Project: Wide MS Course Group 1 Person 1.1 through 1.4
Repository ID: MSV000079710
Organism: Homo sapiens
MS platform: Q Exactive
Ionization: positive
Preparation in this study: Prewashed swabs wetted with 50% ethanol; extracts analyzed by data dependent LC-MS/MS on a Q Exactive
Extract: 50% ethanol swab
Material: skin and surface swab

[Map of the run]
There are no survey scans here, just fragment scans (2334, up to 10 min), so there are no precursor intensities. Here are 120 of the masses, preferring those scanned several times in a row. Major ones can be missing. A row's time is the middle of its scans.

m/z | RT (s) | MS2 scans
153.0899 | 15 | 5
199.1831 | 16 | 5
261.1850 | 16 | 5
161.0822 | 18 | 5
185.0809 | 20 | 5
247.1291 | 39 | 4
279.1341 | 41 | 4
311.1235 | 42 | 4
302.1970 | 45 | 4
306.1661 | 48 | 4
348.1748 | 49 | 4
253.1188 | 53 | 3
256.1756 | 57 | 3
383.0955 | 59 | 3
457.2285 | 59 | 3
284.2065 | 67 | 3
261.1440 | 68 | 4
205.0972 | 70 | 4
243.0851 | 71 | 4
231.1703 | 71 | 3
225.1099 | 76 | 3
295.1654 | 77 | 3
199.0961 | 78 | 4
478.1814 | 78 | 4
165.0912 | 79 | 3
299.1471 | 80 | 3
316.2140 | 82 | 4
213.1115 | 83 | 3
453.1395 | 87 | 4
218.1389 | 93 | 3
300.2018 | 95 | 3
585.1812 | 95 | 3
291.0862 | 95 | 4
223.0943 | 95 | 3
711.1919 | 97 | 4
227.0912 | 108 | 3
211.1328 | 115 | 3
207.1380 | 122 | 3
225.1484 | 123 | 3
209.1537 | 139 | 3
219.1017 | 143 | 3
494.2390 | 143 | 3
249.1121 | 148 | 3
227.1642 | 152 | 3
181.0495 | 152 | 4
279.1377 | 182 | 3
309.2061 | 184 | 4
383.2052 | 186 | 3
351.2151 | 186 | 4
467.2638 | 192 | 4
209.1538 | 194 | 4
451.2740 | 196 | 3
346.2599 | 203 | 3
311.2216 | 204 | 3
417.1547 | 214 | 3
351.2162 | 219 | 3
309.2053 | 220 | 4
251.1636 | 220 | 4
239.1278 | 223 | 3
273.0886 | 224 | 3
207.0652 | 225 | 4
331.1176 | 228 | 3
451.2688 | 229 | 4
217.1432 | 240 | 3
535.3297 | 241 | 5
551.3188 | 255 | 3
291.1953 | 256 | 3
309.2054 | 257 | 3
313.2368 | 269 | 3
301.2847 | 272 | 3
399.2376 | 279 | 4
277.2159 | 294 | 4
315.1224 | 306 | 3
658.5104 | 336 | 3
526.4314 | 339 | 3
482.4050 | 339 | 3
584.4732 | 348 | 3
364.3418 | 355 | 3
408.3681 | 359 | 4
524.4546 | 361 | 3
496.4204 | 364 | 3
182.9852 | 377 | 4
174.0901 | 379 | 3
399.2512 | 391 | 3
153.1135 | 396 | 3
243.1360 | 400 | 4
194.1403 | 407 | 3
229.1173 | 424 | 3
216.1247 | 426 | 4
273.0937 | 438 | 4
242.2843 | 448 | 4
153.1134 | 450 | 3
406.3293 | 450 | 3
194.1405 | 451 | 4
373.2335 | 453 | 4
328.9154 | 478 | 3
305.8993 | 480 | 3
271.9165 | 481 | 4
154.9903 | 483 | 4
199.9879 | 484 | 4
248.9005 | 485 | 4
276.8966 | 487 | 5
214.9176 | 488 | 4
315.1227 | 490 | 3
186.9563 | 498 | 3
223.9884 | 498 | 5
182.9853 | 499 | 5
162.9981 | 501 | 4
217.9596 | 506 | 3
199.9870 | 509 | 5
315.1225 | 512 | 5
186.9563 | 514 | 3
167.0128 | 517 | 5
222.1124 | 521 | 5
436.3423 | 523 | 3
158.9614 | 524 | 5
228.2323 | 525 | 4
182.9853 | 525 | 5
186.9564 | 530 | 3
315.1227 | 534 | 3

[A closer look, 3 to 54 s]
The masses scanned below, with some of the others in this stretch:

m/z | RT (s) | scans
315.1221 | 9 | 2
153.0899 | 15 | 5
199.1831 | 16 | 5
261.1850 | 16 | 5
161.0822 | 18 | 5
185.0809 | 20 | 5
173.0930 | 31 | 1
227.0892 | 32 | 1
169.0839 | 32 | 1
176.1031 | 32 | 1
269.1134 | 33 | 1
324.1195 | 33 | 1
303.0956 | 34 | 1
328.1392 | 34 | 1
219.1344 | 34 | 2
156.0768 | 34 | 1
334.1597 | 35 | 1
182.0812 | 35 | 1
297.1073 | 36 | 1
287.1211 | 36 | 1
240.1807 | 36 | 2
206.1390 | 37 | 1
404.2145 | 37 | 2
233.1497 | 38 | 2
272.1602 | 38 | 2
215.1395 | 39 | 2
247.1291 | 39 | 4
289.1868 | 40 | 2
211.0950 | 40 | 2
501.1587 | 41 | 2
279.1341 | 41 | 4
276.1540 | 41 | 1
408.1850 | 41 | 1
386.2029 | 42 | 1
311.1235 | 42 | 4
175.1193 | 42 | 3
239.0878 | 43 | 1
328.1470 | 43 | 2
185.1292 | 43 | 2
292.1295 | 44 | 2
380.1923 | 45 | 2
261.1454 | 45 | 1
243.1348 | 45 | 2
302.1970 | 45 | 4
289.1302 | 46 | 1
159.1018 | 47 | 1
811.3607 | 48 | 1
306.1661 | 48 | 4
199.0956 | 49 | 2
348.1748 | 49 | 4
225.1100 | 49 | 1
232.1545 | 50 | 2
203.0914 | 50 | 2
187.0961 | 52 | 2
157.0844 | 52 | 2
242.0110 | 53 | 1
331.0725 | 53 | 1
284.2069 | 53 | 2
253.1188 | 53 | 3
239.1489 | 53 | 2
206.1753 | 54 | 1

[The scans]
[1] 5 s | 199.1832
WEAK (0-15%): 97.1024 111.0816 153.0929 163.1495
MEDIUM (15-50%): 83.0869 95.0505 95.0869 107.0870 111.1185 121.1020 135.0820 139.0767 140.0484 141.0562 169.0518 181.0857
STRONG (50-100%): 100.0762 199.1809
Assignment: Formula: undetermined. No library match.

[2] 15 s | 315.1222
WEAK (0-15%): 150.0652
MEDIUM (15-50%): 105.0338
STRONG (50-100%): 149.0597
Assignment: [M+H]+ of C18H18O5; best candidate, uncertain: Diethylene glycol dibenzoate, O=C(OCCOCCOC(=O)c1ccccc1)c1ccccc1.
Assigned peaks: 105.0338 = C7H5O+; 149.0597 = C9H9O2+ (C9H10O3 lost)
Possible structures for C18H18O5 [M+H]+ (probability): 0.52 Diethylene glycol dibenzoate, O=C(OCCOCCOC(=O)c1ccccc1)c1ccccc1; 0.48 none of these

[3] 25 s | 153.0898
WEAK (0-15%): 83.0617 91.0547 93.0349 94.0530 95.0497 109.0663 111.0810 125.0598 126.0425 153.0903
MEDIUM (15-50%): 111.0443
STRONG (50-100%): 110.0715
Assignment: C9H13O2+; most likely C9H12O2 as [M+H]+. No structure assigned.

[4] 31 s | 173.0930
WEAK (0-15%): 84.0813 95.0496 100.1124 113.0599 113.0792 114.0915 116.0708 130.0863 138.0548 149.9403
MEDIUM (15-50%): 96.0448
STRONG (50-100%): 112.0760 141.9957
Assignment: C7H13N2O3+; most likely C7H12N2O3 as [M+H]+. No structure assigned.
Assigned peaks: 84.0813 = C5H10N+ (C2H3NO3 lost); 96.0448 = C5H6NO+ (C2H7NO2 lost); 112.0760 = C6H10NO+ (CH3NO2 lost); 116.0708 = C5H10NO2+ (C2H3NO lost); 130.0863 = C6H12NO2+ (HNCO lost)

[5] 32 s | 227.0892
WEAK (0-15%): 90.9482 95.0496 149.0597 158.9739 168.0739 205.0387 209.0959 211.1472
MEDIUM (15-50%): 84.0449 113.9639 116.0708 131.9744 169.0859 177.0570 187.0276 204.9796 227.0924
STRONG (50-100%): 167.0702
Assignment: C11H15O5+; most likely C11H14O5 as [M+H]+. No structure assigned. Much of the strong signal is not assigned to this ion.

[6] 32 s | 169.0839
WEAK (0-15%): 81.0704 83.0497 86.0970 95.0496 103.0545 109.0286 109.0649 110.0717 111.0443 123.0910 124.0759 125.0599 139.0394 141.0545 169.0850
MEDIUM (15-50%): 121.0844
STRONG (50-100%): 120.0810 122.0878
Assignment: Fragments with one fitting formula: 125.0599 C7H9O2+, 124.0759 C7H10NO+, 111.0443 C6H7O2+, 95.0496 C6H7O+. Formula: undetermined. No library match.

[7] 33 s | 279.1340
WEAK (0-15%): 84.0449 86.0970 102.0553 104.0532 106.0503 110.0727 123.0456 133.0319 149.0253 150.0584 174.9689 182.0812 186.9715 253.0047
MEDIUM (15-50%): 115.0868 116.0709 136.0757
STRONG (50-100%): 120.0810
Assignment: Tentatively tyrosyl-proline, NC(Cc1ccc(O)cc1)C(=O)N1CCCC1C(=O)O or a related isomer (C14H18N2O4, [M+H]+). Class: Carboxylic acids and derivatives.
Assigned peaks: 84.0449 = C4H6NO+ (C10H13NO3 lost); 86.0970 = C5H12N+ (C9H7NO4 lost); 102.0553 = C4H8NO2+ (C10H11NO2 lost); 106.0503 = C3H8NO3+ (C11H11NO lost); 115.0868 = C5H11N2O+ (C9H8O3 lost); 116.0709 = C5H10NO2+ (C9H9NO2 lost); 120.0810 = C8H10N+ (C6H9NO4 lost); 136.0757 = C8H10NO+ (C6H9NO3 lost); 182.0812 = C9H12NO3+ (C5H7NO lost)
Possible structures for C14H18N2O4 [M+H]+ (probability): 0.27 tyrosyl-proline, NC(Cc1ccc(O)cc1)C(=O)N1CCCC1C(=O)O; 0.06 NC(Cc1ccc(O)cc1)C(=O)OC(=O)C1CCCN1; 0.03 prolyltyrosine, O=C(O)C(Cc1ccc(O)cc1)NC(=O)C1CCCN1; 0.64 none of these

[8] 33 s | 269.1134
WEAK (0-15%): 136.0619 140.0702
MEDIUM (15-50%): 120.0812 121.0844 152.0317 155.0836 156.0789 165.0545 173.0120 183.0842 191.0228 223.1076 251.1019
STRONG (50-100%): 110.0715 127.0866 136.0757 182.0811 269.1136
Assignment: [M+H]+ of C12H16N2O5; probably Ser-Tyr, NC(CO)C(=O)NC(Cc1ccc(O)cc1)C(=O)O or a near isomer. Class: Carboxylic acids and derivatives.
Assigned peaks: 120.0812 = C8H10N+ (C4H7NO5 lost); 127.0866 = C6H11N2O+ (C6H6O4 lost); 136.0757 = C8H10NO+ (C4H7NO4 lost); 140.0702 = C7H10NO2+ (C5H7NO3 lost); 165.0545 = C9H9O3+ (C3H8N2O2 lost); 182.0811 = C9H12NO3+ (C3H5NO2 lost); 223.1076 = C11H15N2O3+ (CH2O2 lost); 251.1019 = C12H15N2O4+ (H2O lost); 269.1136 = C12H17N2O5+ precursor
Possible structures for C12H16N2O5 [M+H]+ (probability): 0.41 Ser-Tyr, NC(CO)C(=O)NC(Cc1ccc(O)cc1)C(=O)O; 0.59 none of these

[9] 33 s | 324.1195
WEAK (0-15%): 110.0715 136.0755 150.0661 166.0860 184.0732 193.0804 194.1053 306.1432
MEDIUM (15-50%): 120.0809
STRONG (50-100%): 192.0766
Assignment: Precursor loses C5H8O4 to 192.0766. Fragments with one fitting formula: 120.0809 C8H10N+. Often a marker: 120.0809 (phenylalanine immonium); isomers are possible. Ranked ion formulas (unconfirmed): C14H18N3O6+ 0.32. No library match.

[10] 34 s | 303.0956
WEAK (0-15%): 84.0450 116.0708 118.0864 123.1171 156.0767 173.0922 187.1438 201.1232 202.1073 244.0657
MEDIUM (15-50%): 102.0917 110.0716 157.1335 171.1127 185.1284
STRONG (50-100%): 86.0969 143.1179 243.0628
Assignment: Tentatively H-phe-asp-oh, NC(Cc1ccccc1)C(=O)NC(CC(=O)O)C(=O)O or a related isomer (C13H16N2O5, [M+Na]+). Class: Carboxylic acids and derivatives. Another ion of the same compound would help confirm this.
Assigned peaks: 84.0450 = C4H6NO+; 86.0969 = C5H12N+; 102.0917 = C5H12NO+; 116.0708 = C5H10NO2+ (C8H6NNaO3 lost); 118.0864 = C5H12NO2+ (C8H4NNaO3 lost); 123.1171 = C9H15+ (C4HN2NaO5 lost); 173.0922 = C7H13N2O3+ (C6H3NaO2 lost); 243.0628 = C12H12NaO4+ (CH4N2O lost)

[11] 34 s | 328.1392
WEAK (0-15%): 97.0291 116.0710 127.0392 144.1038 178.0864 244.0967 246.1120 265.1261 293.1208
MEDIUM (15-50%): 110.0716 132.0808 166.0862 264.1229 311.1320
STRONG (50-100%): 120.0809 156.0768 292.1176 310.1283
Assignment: C15H22NO7+; most likely C15H21NO7 as [M+H]+. No structure assigned.
Assigned peaks: 97.0291 = C5H5O2+; 116.0710 = C5H10NO2+; 120.0809 = C8H10N+; 127.0392 = C6H7O3+; 132.0808 = C9H10N+ (C6H12O7 lost); 166.0862 = C9H12NO2+ (C6H10O5 lost); 178.0864 = C10H12NO2+ (C5H10O5 lost); 244.0967 = C14H14NO3+; 246.1120 = C14H16NO3+; 264.1229 = C14H18NO4+ (CH2O2 + H2O lost); 292.1176 = C15H18NO5+ (2 H2O lost); 310.1283 = C15H20NO6+ (H2O lost)

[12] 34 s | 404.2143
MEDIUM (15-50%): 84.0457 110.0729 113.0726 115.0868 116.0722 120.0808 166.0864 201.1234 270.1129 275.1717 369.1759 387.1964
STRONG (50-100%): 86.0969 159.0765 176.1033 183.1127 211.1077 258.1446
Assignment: Tentatively CC(C)C(NC(=O)C(N)CCC(=O)O)C(=O)NC(CCCNC(N)=O)C(=O)O or a related isomer (C16H29N5O7, [M+H]+).
Assigned peaks: 86.0969 = C5H12N+; 115.0868 = C5H11N2O+; 120.0808 = C8H10N+; 159.0765 = C6H11N2O3+; 166.0864 = C9H12NO2+; 176.1033 = C6H14N3O3+; 183.1127 = C9H15N2O2+; 201.1234 = C9H17N2O3+; 211.1077 = C10H15N2O3+ (C6H15N3O4 lost); 258.1446 = C11H20N3O4+ (C5H10N2O3 lost); 275.1717 = C11H23N4O4+ (C5H7NO3 lost); 369.1759 = C16H25N4O6+ (H2O + NH3 lost)

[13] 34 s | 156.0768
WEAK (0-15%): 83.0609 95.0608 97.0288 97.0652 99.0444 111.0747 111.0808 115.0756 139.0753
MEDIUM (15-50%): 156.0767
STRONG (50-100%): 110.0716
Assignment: Likely histidine, NC(Cc1c[nH]cn1)C(=O)O (C6H9N3O2, [M+H]+). Class: Carboxylic acids and derivatives.
Assigned peaks: 95.0608 = C5H7N2+ (CH3NO2 lost); 97.0288 = C5H5O2+ (CH5N3 lost); 99.0444 = C5H7O2+ (CH3N3 lost); 110.0716 = C5H8N3+ histidine immonium; 156.0767 = C6H10N3O2+ precursor
Possible structures for C6H9N3O2 [M+H]+ (probability): 0.78 histidine, NC(Cc1c[nH]cn1)C(=O)O; 0.04 2-(2-amino-1H-imidazol-5-yl)propanoic acid, CC(C(=O)O)c1cnc(N)[nH]1; 0.18 none of these

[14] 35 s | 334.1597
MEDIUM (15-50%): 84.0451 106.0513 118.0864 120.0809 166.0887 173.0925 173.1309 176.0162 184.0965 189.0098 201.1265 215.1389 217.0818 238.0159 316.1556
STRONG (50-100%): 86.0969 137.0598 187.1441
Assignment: Fragments with one fitting formula: 120.0809 C8H10N+, 118.0864 C5H12NO2+, 86.0969 C5H12N+, 84.0451 C4H6NO+. Often a marker: 120.0809 (phenylalanine immonium), 86.0969 (leucine or isoleucine immonium), 84.0451 (glutamate or glutamine fragment); isomers are possible. Ranked ion formulas (unconfirmed): C13H24N3O7+ 0.38. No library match.

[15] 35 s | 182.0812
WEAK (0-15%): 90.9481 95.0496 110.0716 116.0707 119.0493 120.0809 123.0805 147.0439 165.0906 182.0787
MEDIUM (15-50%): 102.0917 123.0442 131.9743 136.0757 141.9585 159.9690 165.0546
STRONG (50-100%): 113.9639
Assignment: Ion formula C9H12NO3+; adduct and structure open. Much of the strong signal is not assigned to this ion.

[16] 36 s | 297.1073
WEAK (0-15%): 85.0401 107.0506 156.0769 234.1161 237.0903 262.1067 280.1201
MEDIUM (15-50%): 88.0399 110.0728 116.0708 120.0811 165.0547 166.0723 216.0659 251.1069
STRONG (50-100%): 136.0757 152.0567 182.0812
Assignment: Tentative composition C13H17N2O6+. A better scan would help confirm this.
Assigned peaks: 85.0401 = C3H5N2O+; 88.0399 = C3H6NO2+; 116.0708 = C5H10NO2+ (C8H7NO4 lost); 120.0811 = C8H10N+ (C5H7NO6 lost); 136.0757 = C8H10NO+ (C5H7NO5 lost); 165.0547 = C9H9O3+ (C4H8N2O3 lost); 182.0812 = C9H12NO3+ (C4H5NO3 lost); 216.0659 = C12H10NO3+

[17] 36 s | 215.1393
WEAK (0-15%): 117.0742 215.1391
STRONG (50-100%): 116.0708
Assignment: Tentative composition C10H19N2O3+.
Assigned peaks: 116.0708 = C5H10NO2+ (C5H9NO lost); 215.1391 = C10H19N2O3+ precursor

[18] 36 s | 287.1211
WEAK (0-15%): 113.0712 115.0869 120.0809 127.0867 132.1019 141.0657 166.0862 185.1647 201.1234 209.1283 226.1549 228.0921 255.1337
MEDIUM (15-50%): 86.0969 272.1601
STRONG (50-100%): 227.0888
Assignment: Fragments with one fitting formula: 127.0867 C6H11N2O+, 120.0809 C8H10N+, 115.0869 C5H11N2O+, 113.0712 C5H9N2O+, 86.0969 C5H12N+. Often a marker: 86.0969 (leucine or isoleucine immonium); isomers are possible. Formula: undetermined. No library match.

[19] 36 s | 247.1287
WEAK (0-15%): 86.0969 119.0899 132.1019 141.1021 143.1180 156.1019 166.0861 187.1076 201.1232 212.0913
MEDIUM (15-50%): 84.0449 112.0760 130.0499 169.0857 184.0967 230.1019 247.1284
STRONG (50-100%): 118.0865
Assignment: Tentatively aspartylleucine, CC(C)CC(NC(=O)C(N)CC(=O)O)C(=O)O or a related isomer (C10H18N2O5, [M+H]+). Class: Carboxylic acids and derivatives. A better scan would help confirm this.
Assigned peaks: 84.0449 = C4H6NO+ (C6H13NO4 lost); 86.0969 = C5H12N+ (C5H7NO5 lost); 112.0760 = C6H10NO+ (C4H9NO4 lost); 118.0865 = C5H12NO2+ (C5H7NO3 lost); 130.0499 = C5H8NO3+ (C5H11NO2 lost); 132.1019 = C6H14NO2+ (C4H5NO3 lost); 141.1021 = C7H13N2O+ (C3H6O4 lost); 143.1180 = C7H15N2O+ (C3H4O4 lost); 156.1019 = C8H14NO2+ (C2H5NO3 lost); 166.0861 = C9H12NO2+; 169.0857 = C9H13O3+ (CH6N2O2 lost); 184.0967 = C9H14NO3+ (CH5NO2 lost); 187.1076 = C8H15N2O3+ (C2H4O2 lost); 201.1232 = C9H17N2O3+ (CH2O2 lost); 212.0913 = C10H14NO4+ (H2O + NH3 lost); 230.1019 = C10H16NO5+ (NH3 lost); 247.1284 = C10H19N2O5+ precursor

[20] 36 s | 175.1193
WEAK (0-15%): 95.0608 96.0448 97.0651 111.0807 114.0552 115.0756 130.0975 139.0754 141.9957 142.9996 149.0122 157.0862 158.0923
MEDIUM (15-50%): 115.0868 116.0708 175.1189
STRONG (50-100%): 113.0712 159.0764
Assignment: Ion formula C6H15N4O2+; adduct and structure open.
Assigned peaks: 95.0608 = C5H7N2+; 96.0448 = C5H6NO+; 113.0712 = C5H9N2O+ (CH6N2O lost); 114.0552 = C5H8NO2+ (CH7N3 lost); 115.0868 = C5H11N2O+ (CH4N2O lost); 116.0708 = C5H10NO2+ (CH5N3 lost); 130.0975 = C5H12N3O+ (CH3NO lost); 158.0923 = C6H12N3O2+ (NH3 lost); 175.1189 = C6H15N4O2+ precursor

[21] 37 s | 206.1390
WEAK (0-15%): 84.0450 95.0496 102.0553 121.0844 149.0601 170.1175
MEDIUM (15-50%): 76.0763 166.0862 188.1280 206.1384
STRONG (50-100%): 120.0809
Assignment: Likely Dexpanthenol, CC(C)(CO)C(O)C(=O)NCCCO (C9H19NO4, [M+H]+).
Assigned peaks: 76.0763 = C3H10NO+ (C6H10O3 lost); 102.0553 = C4H8NO2+ (piece *C(=O)NCCCO); 120.0809 = C8H10N+; 170.1175 = C9H16NO2+ (2 H2O lost); 188.1280 = C9H18NO3+ (H2O lost); 206.1384 = C9H20NO4+ precursor
Possible structures for C9H19NO4 [M+H]+ (probability): 0.74 Dexpanthenol, CC(C)(CO)C(O)C(=O)NCCCO; 0.26 none of these

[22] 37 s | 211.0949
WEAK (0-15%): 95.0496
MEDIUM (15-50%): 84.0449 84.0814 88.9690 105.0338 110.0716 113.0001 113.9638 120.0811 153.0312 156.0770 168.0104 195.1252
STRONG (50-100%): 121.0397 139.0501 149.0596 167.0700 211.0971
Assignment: Fragments with one fitting formula: 139.0501 C6H7N2O2+, 120.0811 C8H10N+. Often a marker: 120.0811 (phenylalanine immonium); isomers are possible. Formula: undetermined. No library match.

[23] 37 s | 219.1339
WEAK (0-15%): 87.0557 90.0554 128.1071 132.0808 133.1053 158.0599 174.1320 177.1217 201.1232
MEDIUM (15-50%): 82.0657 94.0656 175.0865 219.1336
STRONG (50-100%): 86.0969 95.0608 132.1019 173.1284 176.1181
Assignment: Tentatively Serylleucine, CC(C)CC(NC(=O)C(N)CO)C(=O)O or a related isomer (C9H18N2O4, [M+H]+). Class: Carboxylic acids and derivatives.
Assigned peaks: 82.0657 = C5H8N+ (C4H11NO4 lost); 86.0969 = C5H12N+ (C4H7NO4 lost); 87.0557 = C3H7N2O+ (C6H12O3 lost); 90.0554 = C3H8NO2+ (C6H11NO2 lost); 94.0656 = C6H8N+; 95.0608 = C5H7N2+; 128.1071 = C7H14NO+ (C2H5NO3 lost); 132.1019 = C6H14NO2+ (C3H5NO2 lost); 173.1284 = C8H17N2O2+ (CH2O2 lost); 201.1232 = C9H17N2O3+ (H2O lost); 219.1336 = C9H19N2O4+ precursor

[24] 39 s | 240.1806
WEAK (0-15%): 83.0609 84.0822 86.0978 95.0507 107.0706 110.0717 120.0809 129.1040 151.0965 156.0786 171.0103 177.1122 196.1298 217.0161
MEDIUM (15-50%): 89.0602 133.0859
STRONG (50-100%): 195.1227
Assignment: Likely 3,6,9,12-Tetraoxatetradecan-1-ol, CCOCCOCCOCCOCCO (C10H22O5, [M+NH4]+). Class: Organooxygen compounds.
Assigned peaks: 89.0602 = C4H9O2+; 107.0706 = C4H11O3+ (piece *OCCOCCO); 151.0965 = C6H15O4+ (piece *OCCOCCOCCO); 177.1122 = C8H17O4+; 195.1227 = C8H19O5+ (C2H7N lost)
Possible structures for C10H22O5 [M+NH4]+ (probability): 0.71 3,6,9,12-Tetraoxatetradecan-1-ol, CCOCCOCCOCCOCCO; 0.29 none of these

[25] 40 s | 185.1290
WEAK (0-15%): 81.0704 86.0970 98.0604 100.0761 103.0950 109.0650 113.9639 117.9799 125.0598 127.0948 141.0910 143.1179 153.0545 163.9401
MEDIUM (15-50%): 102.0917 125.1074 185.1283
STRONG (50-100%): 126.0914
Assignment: C9H17N2O2+; most likely C9H16N2O2 as [M+H]+. No structure assigned.
Assigned peaks: 81.0704 = C6H9+ (C3H8N2O2 lost); 86.0970 = C5H12N+ (C4H5NO2 lost); 98.0604 = C5H8NO+ (C4H9NO lost); 100.0761 = C5H10NO+ (C4H7NO lost); 102.0917 = C5H12NO+ (C4H5NO lost); 109.0650 = C7H9O+ (C2H8N2O lost); 125.0598 = C7H9O2+ (C2H8N2 lost); 125.1074 = C7H13N2+ (C2H4O2 lost); 126.0914 = C7H12NO+ (C2H5NO lost); 141.0910 = C8H13O2+ (CH4N2 lost); 143.1179 = C7H15N2O+ (C2H2O lost); 185.1283 = C9H17N2O2+ precursor
Possible structures for C9H16N2O2 [M+H]+ (probability): 0.47 N-[3-(2-oxopyrrolidin-1-yl)propyl]acetamide, CC(=O)NCCCN1CCCC1=O; 0.53 none of these

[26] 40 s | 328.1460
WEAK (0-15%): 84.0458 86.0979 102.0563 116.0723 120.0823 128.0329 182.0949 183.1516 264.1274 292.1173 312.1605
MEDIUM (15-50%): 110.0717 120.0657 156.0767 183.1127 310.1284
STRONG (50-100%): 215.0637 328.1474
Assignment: Tentative composition C12H23N3NaO6+.
Assigned peaks: 110.0717 = C5H8N3+; 120.0657 = C4H10NO3+; 156.0767 = C6H10N3O2+ (C6H13NaO4 lost); 183.1127 = C9H15N2O2+ (C3H8NNaO4 lost); 215.0637 = C6H12N2NaO5+ (C6H11NO lost); 328.1474 = C12H23N3NaO6+ precursor

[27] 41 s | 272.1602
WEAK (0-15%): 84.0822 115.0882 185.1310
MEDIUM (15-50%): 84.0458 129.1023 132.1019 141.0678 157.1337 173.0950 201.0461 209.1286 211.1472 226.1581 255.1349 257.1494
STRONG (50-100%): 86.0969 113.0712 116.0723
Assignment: C12H22N3O4+; most likely C12H21N3O4 as [M+H]+. No structure assigned.

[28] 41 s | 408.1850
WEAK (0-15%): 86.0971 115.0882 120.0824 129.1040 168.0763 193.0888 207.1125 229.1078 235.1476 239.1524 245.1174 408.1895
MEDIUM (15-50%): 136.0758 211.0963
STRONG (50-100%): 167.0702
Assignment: Ion formula C17H30NO10+; adduct and structure open. A better scan would help confirm this.
Assigned peaks: 167.0702 = C9H11O3+; 211.0963 = C11H15O4+ (C6H15NO6 lost); 229.1078 = C11H17O5+ (C6H13NO5 lost); 245.1174 = C15H17O3+; 408.1895 = C17H30NO10+ precursor

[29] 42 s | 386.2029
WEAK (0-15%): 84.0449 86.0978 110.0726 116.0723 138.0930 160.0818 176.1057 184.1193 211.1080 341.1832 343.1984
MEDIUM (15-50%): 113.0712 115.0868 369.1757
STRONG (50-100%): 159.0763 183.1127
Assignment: Elutes with scan 12, and together they fit one molecule, C16H29N5O7, as [M+H]+ there and [M+H-H2O]+ here. That would make the ion C16H28N5O6+.
Assigned peaks: 84.0449 = C4H6NO+; 113.0712 = C5H9N2O+; 115.0868 = C5H11N2O+; 159.0763 = C6H11N2O3+; 183.1127 = C9H15N2O2+; 184.1193 = C7H14N5O+; 211.1080 = C10H15N2O3+ (C6H13N3O3 lost); 341.1832 = C15H25N4O5+ (CH3NO lost); 343.1984 = C15H27N4O5+ (HNCO lost); 369.1757 = C16H25N4O6+ (NH3 lost)

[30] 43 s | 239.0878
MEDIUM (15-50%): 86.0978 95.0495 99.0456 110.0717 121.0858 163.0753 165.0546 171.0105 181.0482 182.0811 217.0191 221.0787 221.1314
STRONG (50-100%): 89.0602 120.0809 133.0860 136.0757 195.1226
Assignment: Fragments with one fitting formula: 133.0860 C6H13O3+, 95.0495 C6H7O+, 89.0602 C4H9O2+. Often a marker: 133.0860 (polyethylene glycol unit), 89.0602 (polyethylene glycol unit); isomers are possible. Formula: undetermined. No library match.

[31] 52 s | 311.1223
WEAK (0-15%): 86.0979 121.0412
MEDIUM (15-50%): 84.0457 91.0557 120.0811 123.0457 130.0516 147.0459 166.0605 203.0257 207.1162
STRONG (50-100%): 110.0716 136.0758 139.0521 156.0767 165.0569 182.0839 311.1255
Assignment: Tentatively Glutamyltyrosine, NC(CCC(=O)NC(Cc1ccc(O)cc1)C(=O)O)C(=O)O or a related isomer (C14H18N2O6, [M+H]+).

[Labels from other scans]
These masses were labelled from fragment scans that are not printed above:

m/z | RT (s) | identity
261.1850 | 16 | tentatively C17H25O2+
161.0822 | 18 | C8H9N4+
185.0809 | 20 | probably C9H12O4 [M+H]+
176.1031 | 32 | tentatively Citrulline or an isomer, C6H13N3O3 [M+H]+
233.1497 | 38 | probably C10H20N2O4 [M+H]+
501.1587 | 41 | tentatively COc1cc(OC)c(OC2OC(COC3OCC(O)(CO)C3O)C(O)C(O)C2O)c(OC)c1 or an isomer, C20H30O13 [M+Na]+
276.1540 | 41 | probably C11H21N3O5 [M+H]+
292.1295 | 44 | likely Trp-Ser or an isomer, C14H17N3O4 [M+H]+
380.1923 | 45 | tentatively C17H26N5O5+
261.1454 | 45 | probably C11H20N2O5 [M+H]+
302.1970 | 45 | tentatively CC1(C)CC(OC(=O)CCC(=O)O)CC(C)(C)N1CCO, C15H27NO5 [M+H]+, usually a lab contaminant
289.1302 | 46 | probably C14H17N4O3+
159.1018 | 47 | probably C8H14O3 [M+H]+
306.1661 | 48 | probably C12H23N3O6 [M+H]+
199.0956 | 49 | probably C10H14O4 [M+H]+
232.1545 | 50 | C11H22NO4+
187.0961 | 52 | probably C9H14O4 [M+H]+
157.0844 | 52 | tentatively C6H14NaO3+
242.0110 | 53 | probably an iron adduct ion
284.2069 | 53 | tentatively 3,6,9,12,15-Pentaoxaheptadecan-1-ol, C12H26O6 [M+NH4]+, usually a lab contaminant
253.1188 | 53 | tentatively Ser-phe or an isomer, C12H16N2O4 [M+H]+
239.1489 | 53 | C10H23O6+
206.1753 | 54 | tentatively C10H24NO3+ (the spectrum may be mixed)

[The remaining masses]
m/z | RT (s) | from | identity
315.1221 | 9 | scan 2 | tentatively Diethylene glycol dibenzoate, C18H18O5 [M+H]+, usually a lab contaminant
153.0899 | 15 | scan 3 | probably C9H12O2 [M+H]+
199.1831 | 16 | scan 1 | unknown
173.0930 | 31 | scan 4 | probably C7H12N2O3 [M+H]+
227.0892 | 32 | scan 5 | probably C11H14O5 [M+H]+ (the spectrum may be mixed)
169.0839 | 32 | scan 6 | unknown
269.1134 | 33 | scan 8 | likely Ser-Tyr or an isomer, C12H16N2O5 [M+H]+
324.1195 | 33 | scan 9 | unknown
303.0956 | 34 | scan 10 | tentatively H-phe-asp-oh or an isomer, C13H16N2O5 [M+Na]+
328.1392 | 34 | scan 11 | probably C15H21NO7 [M+H]+
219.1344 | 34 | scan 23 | tentatively Serylleucine or an isomer, C9H18N2O4 [M+H]+
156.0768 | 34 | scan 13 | likely histidine, C6H9N3O2 [M+H]+
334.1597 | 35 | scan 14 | unknown
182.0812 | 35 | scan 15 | probably C9H12NO3+ (the spectrum may be mixed)
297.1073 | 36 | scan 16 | tentatively C13H17N2O6+
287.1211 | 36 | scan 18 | unknown
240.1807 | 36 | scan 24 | likely 3,6,9,12-Tetraoxatetradecan-1-ol, C10H22O5 [M+NH4]+, usually a lab contaminant
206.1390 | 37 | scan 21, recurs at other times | likely Dexpanthenol, C9H19NO4 [M+H]+ (perhaps background, or a peak's tail)
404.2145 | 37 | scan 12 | tentatively CC(C)C(NC(=O)C(N)CCC(=O)O)C(=O)NC(CCCNC(N)=O)C(=O)O or an isomer, C16H29N5O7 [M+H]+
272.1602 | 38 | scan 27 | probably C12H21N3O4 [M+H]+
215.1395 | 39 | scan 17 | tentatively C10H19N2O3+
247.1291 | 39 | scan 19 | tentatively aspartylleucine or an isomer, C10H18N2O5 [M+H]+
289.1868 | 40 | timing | probably [M+NH4]+ of the molecule that gives 272.1602 (C12H21N3O4)
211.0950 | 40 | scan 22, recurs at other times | unknown (perhaps background, or a peak's tail)
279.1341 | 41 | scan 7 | tentatively tyrosyl-proline or an isomer, C14H18N2O4 [M+H]+
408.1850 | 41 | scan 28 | probably C17H30NO10+
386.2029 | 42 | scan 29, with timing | probably [M+H-H2O]+ of the molecule that gives 404.2145 (C16H29N5O7)
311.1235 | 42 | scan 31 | tentatively Glutamyltyrosine or an isomer, C14H18N2O6 [M+H]+
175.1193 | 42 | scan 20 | C6H15N4O2+
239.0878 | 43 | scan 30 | unknown
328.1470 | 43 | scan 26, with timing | probably [M+Na]+ of the molecule that gives 306.1661 (C12H23N3O6)
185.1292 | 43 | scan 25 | probably C9H16N2O2 [M+H]+
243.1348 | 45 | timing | probably [M+H-H2O]+ of the molecule that gives 261.1454 (C11H20N2O5)
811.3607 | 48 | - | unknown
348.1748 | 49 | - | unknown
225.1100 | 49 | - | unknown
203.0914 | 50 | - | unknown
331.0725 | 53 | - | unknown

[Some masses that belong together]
- At 37 s, 2 masses probably come from one molecule, tentatively CC(C)C(NC(=O)C(N)CCC(=O)O)C(=O)NC(CCCNC(N)=O)C(=O)O or an isomer (C16H29N5O7): 404.2145 [M+H]+ and 386.2029 [M+H-H2O]+.
- At 38 s, 2 masses probably come from one molecule, C12H21N3O4: 272.1602 [M+H]+ and 289.1868 [M+NH4]+.
- At 45 s, 2 masses probably come from one molecule, C11H20N2O5: 261.1454 [M+H]+ and 243.1348 [M+H-H2O]+.
- At 48 s, 2 masses probably come from one molecule, C12H23N3O6: 306.1661 [M+H]+ and 328.1470 [M+Na]+.